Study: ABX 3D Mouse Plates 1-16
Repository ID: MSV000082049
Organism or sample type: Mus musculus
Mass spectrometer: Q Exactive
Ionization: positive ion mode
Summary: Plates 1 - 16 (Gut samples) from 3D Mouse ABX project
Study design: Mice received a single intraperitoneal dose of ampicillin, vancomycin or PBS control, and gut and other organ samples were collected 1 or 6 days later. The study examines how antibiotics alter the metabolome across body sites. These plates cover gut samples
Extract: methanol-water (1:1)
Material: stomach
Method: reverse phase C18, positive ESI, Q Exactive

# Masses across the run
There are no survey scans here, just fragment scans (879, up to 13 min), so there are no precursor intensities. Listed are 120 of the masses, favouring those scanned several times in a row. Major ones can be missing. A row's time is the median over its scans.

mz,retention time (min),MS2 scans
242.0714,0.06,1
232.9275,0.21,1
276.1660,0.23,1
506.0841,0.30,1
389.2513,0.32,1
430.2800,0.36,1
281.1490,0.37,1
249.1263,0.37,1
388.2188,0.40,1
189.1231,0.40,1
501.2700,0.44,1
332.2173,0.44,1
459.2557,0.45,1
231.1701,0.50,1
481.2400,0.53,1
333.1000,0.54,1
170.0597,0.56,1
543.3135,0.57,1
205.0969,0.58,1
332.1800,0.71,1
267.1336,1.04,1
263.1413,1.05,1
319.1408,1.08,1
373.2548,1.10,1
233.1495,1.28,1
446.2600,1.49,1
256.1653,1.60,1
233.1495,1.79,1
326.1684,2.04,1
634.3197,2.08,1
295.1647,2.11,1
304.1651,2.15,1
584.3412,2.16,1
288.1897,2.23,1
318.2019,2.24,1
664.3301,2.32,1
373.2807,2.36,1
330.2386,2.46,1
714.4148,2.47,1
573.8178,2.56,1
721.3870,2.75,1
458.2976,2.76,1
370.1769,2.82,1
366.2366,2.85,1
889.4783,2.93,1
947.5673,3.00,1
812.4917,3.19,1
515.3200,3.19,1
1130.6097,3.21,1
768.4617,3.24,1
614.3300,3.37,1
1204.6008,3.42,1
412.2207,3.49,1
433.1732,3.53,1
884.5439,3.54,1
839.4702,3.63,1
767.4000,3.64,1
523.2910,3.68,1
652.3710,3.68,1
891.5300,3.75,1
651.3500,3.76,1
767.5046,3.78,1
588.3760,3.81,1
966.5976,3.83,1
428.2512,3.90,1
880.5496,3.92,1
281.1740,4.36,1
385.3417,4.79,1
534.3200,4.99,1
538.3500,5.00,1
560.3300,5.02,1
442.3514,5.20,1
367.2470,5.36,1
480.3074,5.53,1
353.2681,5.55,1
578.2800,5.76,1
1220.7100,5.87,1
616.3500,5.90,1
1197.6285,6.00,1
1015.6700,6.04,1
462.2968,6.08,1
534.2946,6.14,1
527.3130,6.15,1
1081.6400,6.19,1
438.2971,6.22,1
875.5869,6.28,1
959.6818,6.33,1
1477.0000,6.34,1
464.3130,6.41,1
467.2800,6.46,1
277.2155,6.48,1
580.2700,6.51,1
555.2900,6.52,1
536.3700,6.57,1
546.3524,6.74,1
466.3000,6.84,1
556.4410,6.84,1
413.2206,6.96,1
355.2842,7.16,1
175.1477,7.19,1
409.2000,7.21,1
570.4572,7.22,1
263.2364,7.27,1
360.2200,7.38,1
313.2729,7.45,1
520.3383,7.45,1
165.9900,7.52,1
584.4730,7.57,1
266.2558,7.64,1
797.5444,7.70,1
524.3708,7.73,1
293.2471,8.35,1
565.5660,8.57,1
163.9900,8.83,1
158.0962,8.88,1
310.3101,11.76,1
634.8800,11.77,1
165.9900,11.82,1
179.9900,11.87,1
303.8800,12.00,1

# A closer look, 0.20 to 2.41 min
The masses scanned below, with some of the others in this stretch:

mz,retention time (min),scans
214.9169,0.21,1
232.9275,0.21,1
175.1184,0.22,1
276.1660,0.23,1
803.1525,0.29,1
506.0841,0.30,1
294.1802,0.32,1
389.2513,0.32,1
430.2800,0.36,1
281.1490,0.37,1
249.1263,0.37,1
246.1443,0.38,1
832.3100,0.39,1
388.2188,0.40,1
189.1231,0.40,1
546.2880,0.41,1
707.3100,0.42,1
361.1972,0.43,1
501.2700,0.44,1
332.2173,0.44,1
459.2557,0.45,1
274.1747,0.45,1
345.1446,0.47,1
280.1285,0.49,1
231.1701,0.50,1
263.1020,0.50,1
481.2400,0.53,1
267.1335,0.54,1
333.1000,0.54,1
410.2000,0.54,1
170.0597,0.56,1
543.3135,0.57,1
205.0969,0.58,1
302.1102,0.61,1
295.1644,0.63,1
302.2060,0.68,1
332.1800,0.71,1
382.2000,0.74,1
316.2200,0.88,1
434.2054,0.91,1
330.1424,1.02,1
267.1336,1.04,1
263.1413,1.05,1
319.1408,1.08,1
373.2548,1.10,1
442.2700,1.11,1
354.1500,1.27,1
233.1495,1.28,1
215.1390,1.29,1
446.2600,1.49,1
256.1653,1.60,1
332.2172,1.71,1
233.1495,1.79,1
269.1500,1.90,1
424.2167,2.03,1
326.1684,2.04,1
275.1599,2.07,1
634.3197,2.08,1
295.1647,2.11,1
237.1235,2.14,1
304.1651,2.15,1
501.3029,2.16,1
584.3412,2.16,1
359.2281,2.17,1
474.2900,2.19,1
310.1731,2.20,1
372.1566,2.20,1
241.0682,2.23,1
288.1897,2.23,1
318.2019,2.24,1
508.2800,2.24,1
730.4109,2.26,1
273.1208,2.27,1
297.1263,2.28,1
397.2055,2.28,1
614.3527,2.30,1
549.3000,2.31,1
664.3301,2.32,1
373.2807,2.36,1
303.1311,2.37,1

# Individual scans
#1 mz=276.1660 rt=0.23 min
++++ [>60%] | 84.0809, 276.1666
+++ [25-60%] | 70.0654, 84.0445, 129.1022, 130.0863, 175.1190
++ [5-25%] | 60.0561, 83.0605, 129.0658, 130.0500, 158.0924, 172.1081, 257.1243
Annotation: Likely formula C10H21N5O4 ([M+H]+, ion C10H22N5O4+).
Possible structures for C10H21N5O4 [M+H]+ (probability): CC(O)C(N)C(=O)NC(CCCN=C(N)N)C(=O)O: 41%; Arginylthreonine, CC(O)C(NC(=O)C(N)CCCNC(=N)N)C(=O)O: 14%; not listed: 45%
Annotated peaks: 70.0654 C4H8N+; 83.0605 C4H7N2+; 84.0445 C4H6NO+; 84.0809 C5H10N+; 129.0658 C5H9N2O2+; 129.1022 C6H13N2O+; 130.0500 C5H8NO3+; 130.0863 C6H12NO2+; 158.0924 C6H12N3O2+; 172.1081 C7H14N3O2+; 175.1190 C6H15N4O2+; 276.1666 precursor

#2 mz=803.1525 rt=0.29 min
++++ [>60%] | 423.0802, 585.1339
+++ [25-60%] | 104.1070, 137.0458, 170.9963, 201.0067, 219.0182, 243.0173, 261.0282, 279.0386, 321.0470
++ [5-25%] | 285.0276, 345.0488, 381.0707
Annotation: Small ions: 137.0458 C5H5N4O+, 104.1070 C5H14NO+. No formula scored well. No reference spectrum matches.

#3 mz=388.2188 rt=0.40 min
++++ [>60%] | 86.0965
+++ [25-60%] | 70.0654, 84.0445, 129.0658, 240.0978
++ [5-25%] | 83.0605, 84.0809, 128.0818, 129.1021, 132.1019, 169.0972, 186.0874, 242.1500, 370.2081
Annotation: Likely formula C16H29N5O6 ([M+H]+, ion C16H30N5O6+).
Possible structures for C16H29N5O6 [M+H]+ (probability): Gln-Gln-Leu, CC(C)CC(NC(=O)C(CCC(N)=O)NC(=O)C(N)CCC(N)=O)C(=O)O: 28%; Gln-Gln-Ile, CCC(C)C(NC(=O)C(CCC(N)=O)NC(=O)C(N)CCC(N)=O)C(=O)O: 15%; not listed: 57%
Annotated peaks: 70.0654 C4H8N+; 83.0605 C4H7N2+; 84.0445 C4H6NO+; 84.0809 C5H10N+; 86.0965 C5H12N+; 128.0818 C5H10N3O+; 129.0658 C5H9N2O2+; 129.1021 C6H13N2O+; 132.1019 C6H14NO2+; 169.0972 C8H13N2O2+; 186.0874 C7H12N3O3+; 240.0978 C10H14N3O4+; 242.1500 C11H20N3O3+; 370.2081 C16H28N5O5+ (H2O lost)

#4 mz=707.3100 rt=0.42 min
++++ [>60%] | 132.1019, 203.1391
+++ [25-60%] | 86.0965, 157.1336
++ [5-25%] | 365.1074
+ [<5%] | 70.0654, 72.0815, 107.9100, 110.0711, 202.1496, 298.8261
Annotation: Small ions: 157.1336 C8H17N2O+, 132.1019 C6H14NO2+, 86.0965 C5H12N+. No formula scored well. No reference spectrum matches.

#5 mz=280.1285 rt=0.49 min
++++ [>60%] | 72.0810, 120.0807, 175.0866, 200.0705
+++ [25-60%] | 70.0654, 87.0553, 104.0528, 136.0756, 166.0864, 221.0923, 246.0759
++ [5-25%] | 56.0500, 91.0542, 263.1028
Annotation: Tentative: asparaginyl-phenylalanine (C13H17N3O4, [M+H]+), NC(=O)CC(N)C(=O)NC(Cc1ccccc1)C(=O)O, or a close isomer.
Annotated peaks: 70.0654 C4H8N+; 72.0810 C4H10N+; 87.0553 C3H7N2O+; 91.0542 C7H7+; 120.0807 C8H10N+; 166.0864 C9H12NO2+; 175.0866 C10H11N2O+; 200.0705 C12H10NO2+; 221.0923 C11H13N2O3+ (C2H5NO lost); 263.1028 C13H15N2O4+ (NH3 lost)

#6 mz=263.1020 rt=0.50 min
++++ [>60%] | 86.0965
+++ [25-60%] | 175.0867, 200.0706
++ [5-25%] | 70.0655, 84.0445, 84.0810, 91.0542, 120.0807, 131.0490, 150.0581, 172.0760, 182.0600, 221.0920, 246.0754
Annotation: Comes out with scan 5, and the two masses fit one molecule, C13H17N3O4, as [M+H]+ there and [M+H-NH3]+ here. So this ion is probably C13H15N2O4+.
Annotated peaks: 70.0655 C4H8N+; 84.0445 C4H6NO+; 84.0810 C5H10N+; 91.0542 C7H7+; 120.0807 C8H10N+; 131.0490 C9H7O+; 172.0760 C11H10NO+ (C2H5NO3 lost); 175.0867 C10H11N2O+ (C3H4O3 lost); 182.0600 C12H8NO+; 200.0706 C12H10NO2+ (CH5NO2 lost); 221.0920 C11H13N2O3+ (C2H2O lost); 246.0754 C13H12NO4+ (NH3 lost)

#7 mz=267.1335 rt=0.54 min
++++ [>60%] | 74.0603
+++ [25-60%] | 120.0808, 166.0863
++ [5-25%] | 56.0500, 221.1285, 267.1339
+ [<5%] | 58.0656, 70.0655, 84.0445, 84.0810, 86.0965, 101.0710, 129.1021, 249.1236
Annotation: C13H18N2O4, seen as [M+H]+. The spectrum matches H-Thr-Phe-OH, CC(O)C(N)C(=O)NC(Cc1ccccc1)C(=O)O (MSI level 2). Isomers are not excluded.
Annotated peaks: 56.0500 C3H6N+; 58.0656 C3H8N+; 70.0655 C4H8N+; 74.0603 C3H8NO+; 84.0445 C4H6NO+; 84.0810 C5H10N+; 86.0965 C5H12N+; 101.0710 C4H9N2O+; 120.0808 C8H10N+ phenylalanine immonium; 166.0863 C9H12NO2+ (*NC(Cc1ccccc1)C(=O)O); 221.1285 C12H17N2O2+ (CH2O2 lost); 249.1236 C13H17N2O3+ (H2O lost); 267.1339 precursor

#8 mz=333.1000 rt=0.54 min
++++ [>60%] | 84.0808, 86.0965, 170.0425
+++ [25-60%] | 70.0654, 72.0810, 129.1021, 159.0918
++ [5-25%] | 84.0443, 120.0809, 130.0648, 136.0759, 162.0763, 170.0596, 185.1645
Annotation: Small ions: 159.0918 C10H11N2+, 136.0759 C8H10NO+, 130.0648 C9H8N+, 129.1021 C6H13N2O+, 120.0809 C8H10N+, 86.0965 C5H12N+, 84.0808 C5H10N+, 84.0443 C4H6NO+, 72.0810 C4H10N+, 70.0654 C4H8N+. No formula scored well. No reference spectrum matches.

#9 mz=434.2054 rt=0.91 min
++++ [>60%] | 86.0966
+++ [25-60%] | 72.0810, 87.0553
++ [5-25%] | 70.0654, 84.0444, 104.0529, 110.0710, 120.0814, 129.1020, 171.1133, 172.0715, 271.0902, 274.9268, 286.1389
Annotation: Likely formula C17H31N5O6S ([M+H]+, ion C17H32N5O6S+).
Possible structures for C17H31N5O6S [M+H]+ (probability): CSCCC(NC(=O)C(CC(N)=O)NC(=O)CNC(=O)C(N)CC(C)C)C(=O)O (in silico): 8%; CCC(C)C(N)C(=O)NCC(=O)NC(CC(N)=O)C(=O)NC(CCSC)C(=O)O (in silico): 3%; not listed: 89%
Annotated peaks: 70.0654 C4H8N+; 72.0810 C4H10N+; 84.0444 C4H6NO+; 86.0966 C5H12N+; 87.0553 C3H7N2O+; 104.0529 C4H10NS+; 110.0710 C5H8N3+; 120.0814 C8H10N+; 129.1020 C6H13N2O+; 171.1133 C8H15N2O2+; 172.0715 C6H10N3O3+; 271.0902 C15H15N2OS+; 286.1389 C12H20N3O5+

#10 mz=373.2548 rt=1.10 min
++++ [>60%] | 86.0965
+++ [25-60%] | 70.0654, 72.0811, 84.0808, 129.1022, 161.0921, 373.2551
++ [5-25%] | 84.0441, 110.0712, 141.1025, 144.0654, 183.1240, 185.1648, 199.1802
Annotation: Formula C16H32N6O4 ([M+H]+), rings plus double bonds: 4. No structure assigned.
Annotated peaks: 70.0654 C4H8N+; 72.0811 C4H10N+; 84.0441 C4H6NO+; 84.0808 C5H10N+; 86.0965 C5H12N+; 110.0712 C5H8N3+; 129.1022 C6H13N2O+; 141.1025 C7H13N2O+; 144.0654 C6H10NO3+; 161.0921 C6H13N2O3+; 183.1240 C8H15N4O+; 185.1648 C10H21N2O+; 199.1802 C11H23N2O+; 373.2551 precursor

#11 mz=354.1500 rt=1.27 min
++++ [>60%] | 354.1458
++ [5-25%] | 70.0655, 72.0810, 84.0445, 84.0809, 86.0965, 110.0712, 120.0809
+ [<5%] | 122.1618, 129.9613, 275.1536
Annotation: Small ions: 120.0809 C8H10N+, 110.0712 C5H8N3+, 86.0965 C5H12N+, 84.0809 C5H10N+, 84.0445 C4H6NO+, 72.0810 C4H10N+, 70.0655 C4H8N+. Candidate ion formulas, none certain: C12H24N3O9+, score 0.45. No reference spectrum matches.

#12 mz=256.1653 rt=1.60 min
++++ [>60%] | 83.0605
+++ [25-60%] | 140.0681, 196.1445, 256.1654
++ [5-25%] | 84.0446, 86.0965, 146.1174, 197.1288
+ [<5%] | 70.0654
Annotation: Best ion formula, uncertain: C12H22N3O3+. This ion alone may not settle the call.
Annotated peaks: 83.0605 C4H7N2+; 84.0446 C4H6NO+; 86.0965 C5H12N+; 146.1174 C7H16NO2+; 196.1445 C10H18N3O+ (C2H4O2 lost); 197.1288 C10H17N2O2+ (C2H5NO lost); 256.1654 precursor

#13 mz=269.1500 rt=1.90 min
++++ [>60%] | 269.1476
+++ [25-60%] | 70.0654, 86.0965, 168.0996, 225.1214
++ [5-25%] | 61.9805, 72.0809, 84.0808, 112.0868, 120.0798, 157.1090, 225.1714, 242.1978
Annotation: Small ions: 112.0868 C5H10N3+, 86.0965 C5H12N+, 84.0808 C5H10N+, 72.0809 C4H10N+, 70.0654 C4H8N+. No formula scored well. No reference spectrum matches.

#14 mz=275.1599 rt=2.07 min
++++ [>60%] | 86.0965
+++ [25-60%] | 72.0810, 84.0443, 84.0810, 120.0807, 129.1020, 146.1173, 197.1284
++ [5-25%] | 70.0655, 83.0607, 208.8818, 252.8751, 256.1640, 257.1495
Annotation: Likely formula C12H22N2O5 ([M+H]+, ion C12H23N2O5+).
Possible structures for C12H22N2O5 [M+H]+ (probability): COC(=O)C(CC(C)C)NC(=O)C(N)CCC(=O)O (in silico): 18%; not listed: 82%
Annotated peaks: 70.0655 C4H8N+; 72.0810 C4H10N+; 83.0607 C4H7N2+; 84.0443 C4H6NO+; 84.0810 C5H10N+; 86.0965 C5H12N+; 120.0807 C8H10N+; 129.1020 C6H13N2O+; 146.1173 C7H16NO2+; 197.1284 C10H17N2O2+ (C2H6O3 lost); 257.1495 C12H21N2O4+ (H2O lost)

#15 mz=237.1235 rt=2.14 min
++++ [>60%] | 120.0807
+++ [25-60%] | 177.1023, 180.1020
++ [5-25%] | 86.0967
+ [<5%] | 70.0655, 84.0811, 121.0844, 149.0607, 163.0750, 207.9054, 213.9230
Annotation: Likely methyl (2S)-2-[(2-aminoacetyl)amino]-3-phenylpropanoate, COC(=O)C(Cc1ccccc1)NC(=O)CN or a close isomer (C12H16N2O3, [M+H]+). Likely class: Carboxylic acids and derivatives.
Annotated peaks: 70.0655 C4H8N+; 86.0967 C5H12N+; 120.0807 C8H10N+; 177.1023 C10H13N2O+ (C2H4O2 lost); 180.1020 C10H14NO2+ (C2H3NO lost)

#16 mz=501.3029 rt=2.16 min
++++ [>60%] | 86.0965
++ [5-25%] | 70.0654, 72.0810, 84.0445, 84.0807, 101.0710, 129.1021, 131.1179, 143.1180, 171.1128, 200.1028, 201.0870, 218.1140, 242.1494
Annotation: Likely formula C22H40N6O7 ([M+H]+, ion C22H41N6O7+). Likely class: Carboxylic acids and derivatives.
Annotated peaks: 70.0654 C4H8N+; 72.0810 C4H10N+; 84.0445 C4H6NO+; 84.0807 C5H10N+; 86.0965 C5H12N+; 101.0710 C4H9N2O+; 129.1021 C6H13N2O+; 131.1179 C6H15N2O+; 143.1180 C7H15N2O+; 171.1128 C8H15N2O2+; 200.1028 C8H14N3O3+; 201.0870 C8H13N2O4+; 218.1140 C8H16N3O4+; 242.1494 C11H20N3O3+

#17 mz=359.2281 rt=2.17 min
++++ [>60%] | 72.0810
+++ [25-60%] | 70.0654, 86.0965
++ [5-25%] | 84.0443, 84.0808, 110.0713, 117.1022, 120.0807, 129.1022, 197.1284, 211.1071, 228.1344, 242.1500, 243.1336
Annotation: Tentatively Leu-Gln-Val, CC(C)CC(N)C(=O)NC(CCC(N)=O)C(=O)NC(C(=O)O)C(C)C or a related isomer (C16H30N4O5, [M+H]+).
Possible structures for C16H30N4O5 [M+H]+ (probability): Leu-Gln-Val, CC(C)CC(N)C(=O)NC(CCC(N)=O)C(=O)NC(C(=O)O)C(C)C: 7%; Val-Gln-Ile, CCC(C)C(NC(=O)C(CCC(N)=O)NC(=O)C(N)C(C)C)C(=O)O: 5%; Val-Gln-Leu, CC(C)CC(NC(=O)C(CCC(N)=O)NC(=O)C(N)C(C)C)C(=O)O: 4%; not listed: 84%
Annotated peaks: 70.0654 C4H8N+; 72.0810 C4H10N+; 84.0443 C4H6NO+; 84.0808 C5H10N+; 86.0965 C5H12N+; 110.0713 C5H8N3+; 117.1022 C5H13N2O+; 120.0807 C8H10N+; 129.1022 C6H13N2O+; 197.1284 C10H17N2O2+; 211.1071 C10H15N2O3+; 228.1344 C10H18N3O3+; 242.1500 C11H20N3O3+; 243.1336 C11H19N2O4+

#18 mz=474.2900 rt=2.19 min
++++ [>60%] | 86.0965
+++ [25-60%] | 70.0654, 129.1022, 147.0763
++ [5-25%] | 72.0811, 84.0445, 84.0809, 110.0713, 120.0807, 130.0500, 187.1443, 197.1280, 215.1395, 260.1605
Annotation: Likely formula C21H39N5O7 ([M+H]+, ion C21H40N5O7+).
Possible structures for C21H39N5O7 [M+H]+ (probability): CC(C)CC(N)C(=O)NC(CC(=O)O)C(=O)NC(CCCCN)C(=O)NC(C(=O)O)C(C)C (in silico): 5%; CC(C)CC(N)C(=O)NC(CC(=O)O)C(=O)NC(C(=O)NC(CCCCN)C(=O)O)C(C)C (in silico): 5%; not listed: 90%
Annotated peaks: 70.0654 C4H8N+; 72.0811 C4H10N+; 84.0445 C4H6NO+; 84.0809 C5H10N+; 86.0965 C5H12N+; 110.0713 C5H8N3+; 120.0807 C8H10N+; 129.1022 C6H13N2O+; 130.0500 C5H8NO3+; 147.0763 C5H11N2O3+; 187.1443 C9H19N2O2+; 197.1280 C10H17N2O2+; 215.1395 C10H19N2O3+; 260.1605 C11H22N3O4+

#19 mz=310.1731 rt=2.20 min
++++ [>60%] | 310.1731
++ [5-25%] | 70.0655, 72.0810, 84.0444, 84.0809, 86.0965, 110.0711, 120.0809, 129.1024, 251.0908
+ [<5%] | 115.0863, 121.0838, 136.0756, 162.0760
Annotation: Best ion formula, uncertain: C13H25N3NaO4+.
Annotated peaks: 70.0655 C4H8N+; 72.0810 C4H10N+; 84.0444 C4H6NO+; 84.0809 C5H10N+; 86.0965 C5H12N+; 110.0711 C5H8N3+; 115.0863 C5H11N2O+; 120.0809 C8H10N+; 129.1024 C6H13N2O+; 136.0756 C8H10NO+; 162.0760 C6H12NO4+; 310.1731 precursor

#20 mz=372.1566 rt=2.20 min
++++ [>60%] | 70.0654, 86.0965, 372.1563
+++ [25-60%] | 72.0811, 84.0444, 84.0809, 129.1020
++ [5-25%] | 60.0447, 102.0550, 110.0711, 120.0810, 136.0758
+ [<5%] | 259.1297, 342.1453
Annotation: Small ions: 136.0758 C8H10NO+, 129.1020 C6H13N2O+, 120.0810 C8H10N+, 110.0711 C5H8N3+, 102.0550 C4H8NO2+, 86.0965 C5H12N+, 84.0809 C5H10N+, 84.0444 C4H6NO+, 72.0811 C4H10N+, 70.0654 C4H8N+, 60.0447 C2H6NO+. No formula scored well. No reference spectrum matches.

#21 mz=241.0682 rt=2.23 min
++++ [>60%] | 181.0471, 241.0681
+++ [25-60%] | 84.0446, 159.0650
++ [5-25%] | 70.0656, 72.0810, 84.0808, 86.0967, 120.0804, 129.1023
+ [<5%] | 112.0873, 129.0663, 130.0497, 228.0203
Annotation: Losses from the precursor: C2H4O2 to 181.0471. Small ions: 120.0804 C8H10N+, 84.0446 C4H6NO+, 70.0656 C4H8N+. No formula scored well. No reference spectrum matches.

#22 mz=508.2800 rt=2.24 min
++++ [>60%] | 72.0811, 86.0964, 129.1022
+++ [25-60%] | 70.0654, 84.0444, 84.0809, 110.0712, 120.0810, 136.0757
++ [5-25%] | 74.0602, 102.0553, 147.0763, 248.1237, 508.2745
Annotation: Small ions: 147.0763 C5H11N2O3+, 136.0757 C8H10NO+, 129.1022 C6H13N2O+, 120.0810 C8H10N+, 110.0712 C5H8N3+, 102.0553 C4H8NO2+, 86.0964 C5H12N+, 84.0809 C5H10N+, 84.0444 C4H6NO+, 74.0602 C3H8NO+, 72.0811 C4H10N+, 70.0654 C4H8N+. Candidate ion formulas, none certain: C29H38N3O5+, score 0.46. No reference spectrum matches.

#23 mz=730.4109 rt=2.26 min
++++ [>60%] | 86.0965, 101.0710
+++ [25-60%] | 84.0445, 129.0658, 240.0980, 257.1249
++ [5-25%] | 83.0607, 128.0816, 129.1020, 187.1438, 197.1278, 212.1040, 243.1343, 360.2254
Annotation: Small ions: 129.1020 C6H13N2O+, 129.0658 C5H9N2O2+, 128.0816 C5H10N3O+, 101.0710 C4H9N2O+, 86.0965 C5H12N+, 84.0445 C4H6NO+, 83.0607 C4H7N2+. Candidate ion formulas, none certain: C35H60N3O13+, score 0.14. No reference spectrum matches.

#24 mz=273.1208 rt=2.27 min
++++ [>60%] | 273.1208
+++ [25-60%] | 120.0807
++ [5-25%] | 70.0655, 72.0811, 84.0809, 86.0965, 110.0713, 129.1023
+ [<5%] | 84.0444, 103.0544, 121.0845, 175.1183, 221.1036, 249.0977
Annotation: Tentatively COC(=O)C(Cc1ccccc1)NC(=O)C(C)N or a related isomer (C13H18N2O3, [M+Na]+). Likely class: Carboxylic acids and derivatives. This ion alone may not settle the call.
Annotated peaks: 70.0655 C4H8N+; 72.0811 C4H10N+; 84.0444 C4H6NO+; 84.0809 C5H10N+; 86.0965 C5H12N+; 103.0544 C8H7+; 120.0807 C8H10N+; 129.1023 C6H13N2O+; 273.1208 precursor

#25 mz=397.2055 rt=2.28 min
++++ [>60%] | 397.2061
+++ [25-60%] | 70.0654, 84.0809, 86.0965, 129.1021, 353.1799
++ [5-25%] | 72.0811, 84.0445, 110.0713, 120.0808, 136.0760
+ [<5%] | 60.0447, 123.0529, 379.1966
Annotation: Best ion formula, uncertain: C16H30N4NaO6+.
Annotated peaks: 60.0447 C2H6NO+; 70.0654 C4H8N+; 72.0811 C4H10N+; 84.0445 C4H6NO+; 84.0809 C5H10N+; 86.0965 C5H12N+; 110.0713 C5H8N3+; 120.0808 C8H10N+; 123.0529 C4H8N2NaO+; 129.1021 C6H13N2O+; 136.0760 C8H10NO+; 353.1799 C14H26N4NaO5+ (C2H4O lost); 379.1966 C16H28N4NaO5+ (H2O lost); 397.2061 precursor

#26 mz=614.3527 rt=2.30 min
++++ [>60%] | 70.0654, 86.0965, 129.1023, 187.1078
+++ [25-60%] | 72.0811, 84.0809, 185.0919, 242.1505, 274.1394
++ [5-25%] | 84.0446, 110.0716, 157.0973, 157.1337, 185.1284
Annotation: Likely formula C27H47N7O9 ([M+H]+, ion C27H48N7O9+).
Possible structures for C27H47N7O9 [M+H]+ (probability): CC(C)CC(N)C(=O)NC(C)C(=O)NCC(=O)NC(C(=O)NC(CO)C(=O)N1CCCC1C(=O)NC(C)C(=O)O)C(C)C (in silico): 11%; not listed: 89%
Annotated peaks: 70.0654 C4H8N+; 72.0811 C4H10N+; 84.0446 C4H6NO+; 84.0809 C5H10N+; 86.0965 C5H12N+; 110.0716 C5H8N3+; 129.1023 C6H13N2O+; 157.0973 C7H13N2O2+; 157.1337 C8H17N2O+; 185.0919 C8H13N2O3+; 185.1284 C9H17N2O2+; 187.1078 C8H15N2O3+; 242.1505 C11H20N3O3+; 274.1394 C11H20N3O5+

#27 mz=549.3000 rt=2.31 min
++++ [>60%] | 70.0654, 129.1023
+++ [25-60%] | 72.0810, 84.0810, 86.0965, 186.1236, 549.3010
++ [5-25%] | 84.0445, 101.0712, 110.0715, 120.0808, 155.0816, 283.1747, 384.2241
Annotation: Best ion formula, uncertain: C24H42N6NaO7+. This ion alone may not settle the call.
Annotated peaks: 70.0654 C4H8N+; 72.0810 C4H10N+; 84.0445 C4H6NO+; 84.0810 C5H10N+; 86.0965 C5H12N+; 101.0712 C4H9N2O+; 110.0715 C5H8N3+; 120.0808 C8H10N+; 129.1023 C6H13N2O+; 155.0816 C7H11N2O2+; 186.1236 C8H16N3O2+; 384.2241 C17H30N5O5+; 549.3010 precursor

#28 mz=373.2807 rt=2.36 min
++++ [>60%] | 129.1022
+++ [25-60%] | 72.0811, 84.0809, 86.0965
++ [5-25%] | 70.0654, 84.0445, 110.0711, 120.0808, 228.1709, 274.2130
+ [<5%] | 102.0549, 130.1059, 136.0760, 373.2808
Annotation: Tentatively Lys-Ile-Leu, CCC(C)C(NC(=O)C(N)CCCCN)C(=O)NC(CC(C)C)C(=O)O or a related isomer (C18H36N4O4, [M+H]+).
Annotated peaks: 70.0654 C4H8N+; 72.0811 C4H10N+; 84.0445 C4H6NO+; 84.0809 C5H10N+; 86.0965 C5H12N+; 110.0711 C5H8N3+; 120.0808 C8H10N+; 129.1022 C6H13N2O+; 136.0760 C8H10NO+; 228.1709 C11H22N3O2+; 274.2130 C13H28N3O3+ (C5H9NO lost); 373.2808 precursor

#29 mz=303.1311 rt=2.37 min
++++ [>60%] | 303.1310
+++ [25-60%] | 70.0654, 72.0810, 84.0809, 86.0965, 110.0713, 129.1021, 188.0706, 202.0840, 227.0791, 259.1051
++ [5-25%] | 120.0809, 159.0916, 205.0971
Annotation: Likely formula C14H20N2O4 ([M+Na]+, ion C14H20N2NaO4+).
Possible structures for C14H20N2O4 [M+Na]+ (probability): COC(=O)C(Cc1ccccc1)NC(=O)C(N)C(C)O (in silico): 17%; not listed: 83%
Annotated peaks: 70.0654 C4H8N+; 72.0810 C4H10N+; 84.0809 C5H10N+; 86.0965 C5H12N+; 120.0809 C8H10N+; 129.1021 C6H13N2O+; 159.0916 C10H11N2+; 188.0706 C11H10NO2+; 202.0840 C10H13NNaO2+; 205.0971 C11H13N2O2+ (C3H7NaO2 lost); 227.0791 C11H12N2NaO2+ (C3H8O2 lost); 259.1051 C12H16N2NaO3+ (C2H4O lost); 303.1310 precursor

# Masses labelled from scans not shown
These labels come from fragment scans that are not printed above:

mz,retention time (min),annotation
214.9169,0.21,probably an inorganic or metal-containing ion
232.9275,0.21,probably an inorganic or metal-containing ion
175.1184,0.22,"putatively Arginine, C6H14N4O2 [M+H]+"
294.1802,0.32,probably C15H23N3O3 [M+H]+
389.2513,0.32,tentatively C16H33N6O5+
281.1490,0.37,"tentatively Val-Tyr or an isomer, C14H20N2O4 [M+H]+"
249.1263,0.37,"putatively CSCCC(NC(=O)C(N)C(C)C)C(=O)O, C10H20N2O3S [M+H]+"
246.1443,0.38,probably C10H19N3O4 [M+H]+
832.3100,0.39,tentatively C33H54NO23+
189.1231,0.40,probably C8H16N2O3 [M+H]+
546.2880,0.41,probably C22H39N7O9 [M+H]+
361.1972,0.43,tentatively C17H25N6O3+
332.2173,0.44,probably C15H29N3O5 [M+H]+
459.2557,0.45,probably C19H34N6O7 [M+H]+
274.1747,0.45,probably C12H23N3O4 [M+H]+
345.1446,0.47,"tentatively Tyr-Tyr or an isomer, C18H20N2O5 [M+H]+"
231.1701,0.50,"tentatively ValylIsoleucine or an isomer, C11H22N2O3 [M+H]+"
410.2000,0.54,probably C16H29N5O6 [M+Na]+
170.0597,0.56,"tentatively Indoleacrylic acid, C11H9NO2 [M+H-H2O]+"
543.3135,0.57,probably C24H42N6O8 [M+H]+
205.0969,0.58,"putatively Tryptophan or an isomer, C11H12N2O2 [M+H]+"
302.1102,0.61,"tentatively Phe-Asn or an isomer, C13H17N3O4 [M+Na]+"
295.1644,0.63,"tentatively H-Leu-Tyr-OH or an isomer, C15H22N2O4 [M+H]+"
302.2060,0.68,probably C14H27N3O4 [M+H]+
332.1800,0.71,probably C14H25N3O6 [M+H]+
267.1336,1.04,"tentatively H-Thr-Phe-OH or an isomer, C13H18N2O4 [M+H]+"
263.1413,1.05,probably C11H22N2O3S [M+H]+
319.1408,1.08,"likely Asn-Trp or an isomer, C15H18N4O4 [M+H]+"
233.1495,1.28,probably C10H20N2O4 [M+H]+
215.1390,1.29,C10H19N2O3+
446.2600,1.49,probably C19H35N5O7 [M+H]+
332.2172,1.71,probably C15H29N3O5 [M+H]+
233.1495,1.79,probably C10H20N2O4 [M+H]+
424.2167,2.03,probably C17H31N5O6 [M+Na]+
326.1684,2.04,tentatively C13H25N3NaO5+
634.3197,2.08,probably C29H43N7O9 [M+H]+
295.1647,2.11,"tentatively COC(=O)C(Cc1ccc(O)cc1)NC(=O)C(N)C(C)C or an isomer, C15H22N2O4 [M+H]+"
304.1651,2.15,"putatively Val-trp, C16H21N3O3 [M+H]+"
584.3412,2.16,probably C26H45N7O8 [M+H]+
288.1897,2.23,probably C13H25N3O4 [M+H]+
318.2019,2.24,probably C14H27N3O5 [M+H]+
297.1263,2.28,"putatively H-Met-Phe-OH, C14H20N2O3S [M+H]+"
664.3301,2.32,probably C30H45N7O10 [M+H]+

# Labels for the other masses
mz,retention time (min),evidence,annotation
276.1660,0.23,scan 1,probably C10H21N5O4 [M+H]+
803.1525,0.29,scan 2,not assigned
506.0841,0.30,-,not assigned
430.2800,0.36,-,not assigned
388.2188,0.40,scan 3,probably C16H29N5O6 [M+H]+
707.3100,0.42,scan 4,not assigned
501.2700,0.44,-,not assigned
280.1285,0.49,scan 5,"tentatively asparaginyl-phenylalanine or an isomer, C13H17N3O4 [M+H]+"
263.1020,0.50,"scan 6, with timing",probably [M+H-NH3]+ of the molecule that gives 280.1285 (tentatively asparaginyl-phenylalanine or an isomer)
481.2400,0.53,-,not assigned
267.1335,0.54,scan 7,"putatively H-Thr-Phe-OH, C13H18N2O4 [M+H]+"
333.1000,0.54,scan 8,not assigned
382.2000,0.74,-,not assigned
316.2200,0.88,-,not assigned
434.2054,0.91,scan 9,probably C17H31N5O6S [M+H]+
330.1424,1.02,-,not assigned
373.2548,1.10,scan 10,probably C16H32N6O4 [M+H]+
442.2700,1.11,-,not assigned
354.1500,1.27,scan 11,not assigned
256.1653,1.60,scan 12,tentatively C12H22N3O3+
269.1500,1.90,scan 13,not assigned
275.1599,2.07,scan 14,probably C12H22N2O5 [M+H]+
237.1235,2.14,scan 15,"likely methyl (2S)-2-[(2-aminoacetyl)amino]-3-phenylpropanoate or an isomer, C12H16N2O3 [M+H]+"
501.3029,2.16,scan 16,probably C22H40N6O7 [M+H]+
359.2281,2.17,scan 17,"tentatively Leu-Gln-Val or an isomer, C16H30N4O5 [M+H]+"
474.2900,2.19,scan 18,probably C21H39N5O7 [M+H]+
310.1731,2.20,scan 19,tentatively C13H25N3NaO4+
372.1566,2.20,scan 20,not assigned
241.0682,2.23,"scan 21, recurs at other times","not assigned (perhaps background, or a peak's tail)"
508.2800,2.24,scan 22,not assigned
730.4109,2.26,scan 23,not assigned
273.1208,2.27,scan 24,"tentatively COC(=O)C(Cc1ccccc1)NC(=O)C(C)N or an isomer, C13H18N2O3 [M+Na]+"
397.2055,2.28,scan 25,tentatively C16H30N4NaO6+
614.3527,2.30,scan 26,probably C27H47N7O9 [M+H]+
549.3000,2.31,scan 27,tentatively C24H42N6NaO7+
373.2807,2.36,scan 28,"tentatively Lys-Ile-Leu or an isomer, C18H36N4O4 [M+H]+"
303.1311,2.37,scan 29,probably C14H20N2O4 [M+Na]+

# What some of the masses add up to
- At 0.49 min, 2 masses probably come from one molecule, tentatively asparaginyl-phenylalanine or an isomer (C13H17N3O4): 280.1285 [M+H]+ and 263.1020 [M+H-NH3]+.